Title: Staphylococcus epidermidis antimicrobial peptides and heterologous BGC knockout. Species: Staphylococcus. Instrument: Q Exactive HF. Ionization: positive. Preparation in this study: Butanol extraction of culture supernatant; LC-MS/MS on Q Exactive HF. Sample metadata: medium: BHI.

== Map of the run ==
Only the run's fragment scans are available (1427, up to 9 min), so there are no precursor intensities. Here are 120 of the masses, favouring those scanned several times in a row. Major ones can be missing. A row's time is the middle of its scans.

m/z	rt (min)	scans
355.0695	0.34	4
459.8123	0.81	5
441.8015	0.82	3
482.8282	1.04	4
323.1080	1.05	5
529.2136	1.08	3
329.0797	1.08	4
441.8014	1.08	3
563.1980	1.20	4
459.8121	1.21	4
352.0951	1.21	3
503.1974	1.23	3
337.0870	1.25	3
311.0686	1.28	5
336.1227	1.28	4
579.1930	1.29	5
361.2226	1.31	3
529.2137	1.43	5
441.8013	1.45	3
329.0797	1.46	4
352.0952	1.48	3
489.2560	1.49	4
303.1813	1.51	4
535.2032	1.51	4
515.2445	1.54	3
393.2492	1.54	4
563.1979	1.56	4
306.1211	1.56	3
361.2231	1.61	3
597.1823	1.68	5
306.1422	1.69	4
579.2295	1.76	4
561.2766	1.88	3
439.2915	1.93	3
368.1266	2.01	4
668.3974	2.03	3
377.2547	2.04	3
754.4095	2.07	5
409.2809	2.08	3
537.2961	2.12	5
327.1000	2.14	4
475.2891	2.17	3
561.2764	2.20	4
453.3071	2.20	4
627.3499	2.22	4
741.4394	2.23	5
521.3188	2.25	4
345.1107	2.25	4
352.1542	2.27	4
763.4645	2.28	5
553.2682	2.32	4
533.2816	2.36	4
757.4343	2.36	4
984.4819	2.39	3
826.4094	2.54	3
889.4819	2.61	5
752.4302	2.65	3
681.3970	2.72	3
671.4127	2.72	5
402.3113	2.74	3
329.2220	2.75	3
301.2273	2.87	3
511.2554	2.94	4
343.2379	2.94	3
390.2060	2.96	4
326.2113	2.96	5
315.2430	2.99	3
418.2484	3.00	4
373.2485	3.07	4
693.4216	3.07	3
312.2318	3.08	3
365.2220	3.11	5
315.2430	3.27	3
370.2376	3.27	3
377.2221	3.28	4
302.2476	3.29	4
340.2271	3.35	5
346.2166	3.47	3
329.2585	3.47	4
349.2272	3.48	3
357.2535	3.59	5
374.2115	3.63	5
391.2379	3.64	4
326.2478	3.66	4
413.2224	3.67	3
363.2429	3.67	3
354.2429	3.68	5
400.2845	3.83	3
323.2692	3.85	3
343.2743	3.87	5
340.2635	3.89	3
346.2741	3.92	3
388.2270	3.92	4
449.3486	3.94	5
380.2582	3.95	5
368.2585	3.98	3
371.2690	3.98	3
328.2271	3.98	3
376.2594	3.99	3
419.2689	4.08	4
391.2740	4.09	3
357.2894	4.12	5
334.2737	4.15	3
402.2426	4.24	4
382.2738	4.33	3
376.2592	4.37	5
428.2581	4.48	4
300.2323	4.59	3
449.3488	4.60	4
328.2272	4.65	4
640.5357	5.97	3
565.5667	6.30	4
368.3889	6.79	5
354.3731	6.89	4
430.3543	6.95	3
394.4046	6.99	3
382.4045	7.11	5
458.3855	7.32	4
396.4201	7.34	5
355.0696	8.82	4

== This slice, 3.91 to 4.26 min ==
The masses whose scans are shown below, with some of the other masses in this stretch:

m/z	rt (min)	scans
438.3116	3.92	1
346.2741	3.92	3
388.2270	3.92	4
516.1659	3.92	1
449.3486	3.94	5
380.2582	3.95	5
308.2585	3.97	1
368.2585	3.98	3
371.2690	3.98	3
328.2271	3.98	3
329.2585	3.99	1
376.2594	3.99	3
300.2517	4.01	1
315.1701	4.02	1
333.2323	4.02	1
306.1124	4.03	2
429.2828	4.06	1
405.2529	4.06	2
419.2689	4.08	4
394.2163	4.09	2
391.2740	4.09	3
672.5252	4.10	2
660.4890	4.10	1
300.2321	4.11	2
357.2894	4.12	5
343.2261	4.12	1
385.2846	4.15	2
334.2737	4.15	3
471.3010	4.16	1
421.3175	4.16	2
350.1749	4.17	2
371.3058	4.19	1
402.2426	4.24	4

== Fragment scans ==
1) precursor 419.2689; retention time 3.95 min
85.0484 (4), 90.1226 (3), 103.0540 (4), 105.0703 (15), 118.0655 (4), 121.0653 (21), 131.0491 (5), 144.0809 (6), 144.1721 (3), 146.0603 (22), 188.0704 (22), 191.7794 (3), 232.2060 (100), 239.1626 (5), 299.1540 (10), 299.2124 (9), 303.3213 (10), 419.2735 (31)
Ranked ion formulas (unconfirmed): C27H35N2O2+, score 0.73. If right, neutral C27H34N2O2, [M+H]+. If C27H35N2O2+: fragment formulas: 299.2124 C19H27N2O+, 232.2060 C16H26N+, 188.0704 C11H10NO2+, 146.0603 C9H8NO+, 144.0809 C10H10N+, 131.0491 C9H7O+, 121.0653 C8H9O+, 105.0703 C8H9+, 103.0540 C8H7+. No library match.

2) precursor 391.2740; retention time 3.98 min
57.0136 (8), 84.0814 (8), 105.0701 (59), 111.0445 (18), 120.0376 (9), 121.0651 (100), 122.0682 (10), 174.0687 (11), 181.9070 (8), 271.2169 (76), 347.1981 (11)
Ranked ion formulas (unconfirmed): C26H35N2O+, score 0.69. If right, neutral C26H34N2O, [M+H]+. If C26H35N2O+: assigned ions: 271.2169 C18H27N2+, 121.0651 C8H9O+, 105.0701 C8H9+, 84.0814 C5H10N+. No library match.

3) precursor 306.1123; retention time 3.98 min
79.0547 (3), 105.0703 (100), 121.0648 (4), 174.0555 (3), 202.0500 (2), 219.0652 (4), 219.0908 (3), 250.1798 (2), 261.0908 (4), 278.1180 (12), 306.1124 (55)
C19H16NO3+; most likely C19H15NO3 as [M+H]+. No structure assigned. (p = 0.74).
Candidates for C19H15NO3 [M+H]+, with the chance of each:
O=C1C(=O)c2ccccc2C(O)=C1C=NCCc1ccccc1 (in silico) 8%
O=CN(CCc1ccccc1)C1=CC(=O)c2ccccc2C1=O (in silico) 3%
none of these 89%
Fragment ions:
m/z 306.1124 C19H16NO3+ (precursor)
m/z 278.1180 C18H16NO2+ (loss of CO)
m/z 121.0648 C8H9O+
m/z 105.0703 C8H9+

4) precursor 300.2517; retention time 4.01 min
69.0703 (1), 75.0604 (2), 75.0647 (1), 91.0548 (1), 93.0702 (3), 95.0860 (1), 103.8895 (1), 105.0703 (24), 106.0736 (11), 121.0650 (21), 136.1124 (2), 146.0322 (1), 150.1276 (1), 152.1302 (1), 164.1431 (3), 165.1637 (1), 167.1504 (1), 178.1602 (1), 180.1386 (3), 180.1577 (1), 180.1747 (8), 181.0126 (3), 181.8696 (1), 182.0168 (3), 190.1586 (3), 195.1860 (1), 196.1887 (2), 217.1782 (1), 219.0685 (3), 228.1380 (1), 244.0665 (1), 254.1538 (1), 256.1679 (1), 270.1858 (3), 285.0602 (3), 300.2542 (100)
By mass alone: 93.0702 C7H9+. No confident formula. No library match.

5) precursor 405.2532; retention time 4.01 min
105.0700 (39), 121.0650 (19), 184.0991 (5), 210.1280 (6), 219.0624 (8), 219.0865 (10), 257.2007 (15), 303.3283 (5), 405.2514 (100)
By mass alone: 121.0650 C8H9O+, 105.0700 C8H9+. No confident formula. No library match.

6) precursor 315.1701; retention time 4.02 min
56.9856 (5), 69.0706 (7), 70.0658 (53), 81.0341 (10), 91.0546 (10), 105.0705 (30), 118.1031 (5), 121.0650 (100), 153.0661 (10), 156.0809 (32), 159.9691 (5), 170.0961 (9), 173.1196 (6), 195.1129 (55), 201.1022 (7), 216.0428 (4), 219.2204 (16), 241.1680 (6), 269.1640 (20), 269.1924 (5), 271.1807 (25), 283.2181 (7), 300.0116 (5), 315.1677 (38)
The ion is C18H23N2O3+. (p = 0.92).
Fragment ions:
m/z 315.1677 C18H23N2O3+ (precursor)
m/z 271.1807 C17H23N2O+ (loss of CO2)
m/z 201.1022 C12H13N2O+
m/z 195.1129 C10H15N2O2+
m/z 170.0961 C12H12N+
m/z 156.0809 C11H10N+
m/z 153.0661 C7H9N2O2+
m/z 121.0650 C8H9O+
m/z 105.0705 C8H9+
m/z 91.0546 C7H7+
m/z 81.0341 C5H5O+
m/z 70.0658 C4H8N+
m/z 69.0706 C5H9+

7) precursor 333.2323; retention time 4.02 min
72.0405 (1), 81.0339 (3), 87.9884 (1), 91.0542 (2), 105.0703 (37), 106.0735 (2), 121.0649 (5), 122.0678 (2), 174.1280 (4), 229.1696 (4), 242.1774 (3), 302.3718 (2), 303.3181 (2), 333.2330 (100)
C23H29N2+; most likely C23H28N2 as [M+H]+. No structure assigned. (p = 0.79).
Fragment ions:
m/z 333.2330 C23H29N2+ (precursor)
m/z 229.1696 C15H21N2+
m/z 174.1280 C12H16N+
m/z 105.0703 C8H9+
m/z 91.0542 C7H7+

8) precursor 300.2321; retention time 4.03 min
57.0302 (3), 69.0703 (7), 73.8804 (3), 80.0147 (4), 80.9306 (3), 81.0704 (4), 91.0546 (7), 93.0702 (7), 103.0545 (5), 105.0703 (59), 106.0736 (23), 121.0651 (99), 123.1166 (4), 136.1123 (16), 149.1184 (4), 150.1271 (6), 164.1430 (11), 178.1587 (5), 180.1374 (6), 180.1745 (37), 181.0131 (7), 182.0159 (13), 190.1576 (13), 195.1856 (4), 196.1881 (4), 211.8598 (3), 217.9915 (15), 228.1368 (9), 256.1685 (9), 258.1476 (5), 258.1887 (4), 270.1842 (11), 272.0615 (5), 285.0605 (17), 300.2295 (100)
By mass alone: 136.1123 C9H14N+, 121.0651 C8H9O+, 105.0703 C8H9+, 93.0702 C7H9+, 91.0546 C7H7+, 69.0703 C5H9+. No confident formula. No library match.

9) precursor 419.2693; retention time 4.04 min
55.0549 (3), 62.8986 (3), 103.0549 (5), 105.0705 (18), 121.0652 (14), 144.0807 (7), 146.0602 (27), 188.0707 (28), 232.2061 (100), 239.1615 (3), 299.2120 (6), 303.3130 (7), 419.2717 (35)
Formula C27H34N2O2 ([M+H]+), rings plus double bonds: 12. No structure assigned.
Fragment ions:
m/z 419.2717 C27H35N2O2+ (precursor)
m/z 299.2120 C19H27N2O+
m/z 232.2061 C16H26N+
m/z 188.0707 C11H10NO2+
m/z 146.0602 C9H8NO+
m/z 144.0807 C10H10N+
m/z 121.0652 C8H9O+
m/z 105.0705 C8H9+
m/z 103.0549 C8H7+

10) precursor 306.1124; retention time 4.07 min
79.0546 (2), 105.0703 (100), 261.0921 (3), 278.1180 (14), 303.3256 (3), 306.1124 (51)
The ion is C19H16NO3+. (p = 0.99).
Fragment ions:
m/z 306.1124 C19H16NO3+ (precursor)
m/z 278.1180 C18H16NO2+ (loss of CO)
m/z 105.0703 C8H9+

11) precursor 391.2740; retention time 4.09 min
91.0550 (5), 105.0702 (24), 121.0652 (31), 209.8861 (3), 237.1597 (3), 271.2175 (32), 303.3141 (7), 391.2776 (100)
The ion is C26H35N2O+. (p = 0.98).
Fragment ions:
m/z 391.2776 C26H35N2O+ (precursor)
m/z 271.2175 C18H27N2+
m/z 121.0652 C8H9O+
m/z 105.0702 C8H9+
m/z 91.0550 C7H7+

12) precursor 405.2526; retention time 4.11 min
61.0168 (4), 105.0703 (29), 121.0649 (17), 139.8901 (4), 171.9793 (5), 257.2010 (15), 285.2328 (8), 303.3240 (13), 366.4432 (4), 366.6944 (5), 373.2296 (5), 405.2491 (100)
By mass alone: 121.0649 C8H9O+, 105.0703 C8H9+. No confident formula. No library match.

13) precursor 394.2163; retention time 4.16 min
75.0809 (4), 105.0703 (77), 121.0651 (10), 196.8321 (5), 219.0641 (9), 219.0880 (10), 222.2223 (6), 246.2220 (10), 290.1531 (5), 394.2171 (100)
By mass alone: 121.0651 C8H9O+, 105.0703 C8H9+, 75.0809 C4H11O+. Ranked ion formulas (unconfirmed): C20H32N3O3S+, score 0.21. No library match.

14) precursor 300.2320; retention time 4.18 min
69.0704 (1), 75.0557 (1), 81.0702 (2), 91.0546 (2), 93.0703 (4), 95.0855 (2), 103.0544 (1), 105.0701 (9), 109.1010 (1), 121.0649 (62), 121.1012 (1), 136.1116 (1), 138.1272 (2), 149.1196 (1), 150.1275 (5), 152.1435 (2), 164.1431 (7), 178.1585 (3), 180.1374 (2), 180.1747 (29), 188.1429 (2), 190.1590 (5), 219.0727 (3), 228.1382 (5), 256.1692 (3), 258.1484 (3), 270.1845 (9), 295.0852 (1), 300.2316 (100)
The ion is C20H30NO+. (p = 0.99).
Fragment ions:
m/z 300.2316 C20H30NO+ (precursor)
m/z 228.1382 C15H18NO+ (loss of C5H12)
m/z 190.1590 C13H20N+
m/z 180.1747 C12H22N+
m/z 178.1585 C12H20N+
m/z 164.1431 C11H18N+
m/z 150.1275 C10H16N+
m/z 121.0649 C8H9O+
m/z 105.0701 C8H9+
m/z 93.0703 C7H9+

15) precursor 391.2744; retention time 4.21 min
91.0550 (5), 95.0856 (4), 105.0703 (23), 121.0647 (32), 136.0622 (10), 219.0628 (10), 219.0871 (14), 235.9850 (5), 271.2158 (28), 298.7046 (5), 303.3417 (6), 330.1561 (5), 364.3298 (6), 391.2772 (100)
By mass alone: 136.0622 C5H6N5+, 121.0647 C8H9O+, 105.0703 C8H9+, 95.0856 C7H11+. No confident formula. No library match.

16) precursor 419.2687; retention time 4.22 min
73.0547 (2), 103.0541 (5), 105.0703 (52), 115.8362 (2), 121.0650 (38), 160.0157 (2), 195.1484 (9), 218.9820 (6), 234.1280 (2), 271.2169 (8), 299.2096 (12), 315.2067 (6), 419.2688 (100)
Best ion formula, uncertain: C27H35N2O2+. (p = 0.55).
Fragment ions:
m/z 419.2688 C27H35N2O2+ (precursor)
m/z 315.2067 C19H27N2O2+
m/z 271.2169 C18H27N2+
m/z 234.1280 C17H16N+
m/z 121.0650 C8H9O+
m/z 105.0703 C8H9+
m/z 103.0541 C8H7+

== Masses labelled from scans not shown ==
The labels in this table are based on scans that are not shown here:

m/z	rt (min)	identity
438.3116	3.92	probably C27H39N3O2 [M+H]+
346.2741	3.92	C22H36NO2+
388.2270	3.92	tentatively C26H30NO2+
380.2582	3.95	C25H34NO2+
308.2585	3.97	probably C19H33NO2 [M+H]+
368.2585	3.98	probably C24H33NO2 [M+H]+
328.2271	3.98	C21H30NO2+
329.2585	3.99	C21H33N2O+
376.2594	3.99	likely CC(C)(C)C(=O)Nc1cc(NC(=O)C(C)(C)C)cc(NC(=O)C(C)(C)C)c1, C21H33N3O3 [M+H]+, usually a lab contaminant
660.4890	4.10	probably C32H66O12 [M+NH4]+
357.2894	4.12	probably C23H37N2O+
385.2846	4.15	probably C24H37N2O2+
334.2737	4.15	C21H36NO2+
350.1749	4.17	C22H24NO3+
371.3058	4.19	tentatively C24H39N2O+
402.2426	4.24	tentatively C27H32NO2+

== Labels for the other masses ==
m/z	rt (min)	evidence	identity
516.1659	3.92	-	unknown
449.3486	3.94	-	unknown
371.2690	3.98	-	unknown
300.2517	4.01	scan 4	unknown
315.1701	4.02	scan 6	C18H23N2O3+
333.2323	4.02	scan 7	probably C23H28N2 [M+H]+
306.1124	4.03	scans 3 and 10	probably C19H15NO3 [M+H]+
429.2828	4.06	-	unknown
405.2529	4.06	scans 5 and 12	unknown
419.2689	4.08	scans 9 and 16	probably C27H34N2O2 [M+H]+
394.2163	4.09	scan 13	unknown
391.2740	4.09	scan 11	C26H35N2O+
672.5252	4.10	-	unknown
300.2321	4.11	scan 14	C20H30NO+
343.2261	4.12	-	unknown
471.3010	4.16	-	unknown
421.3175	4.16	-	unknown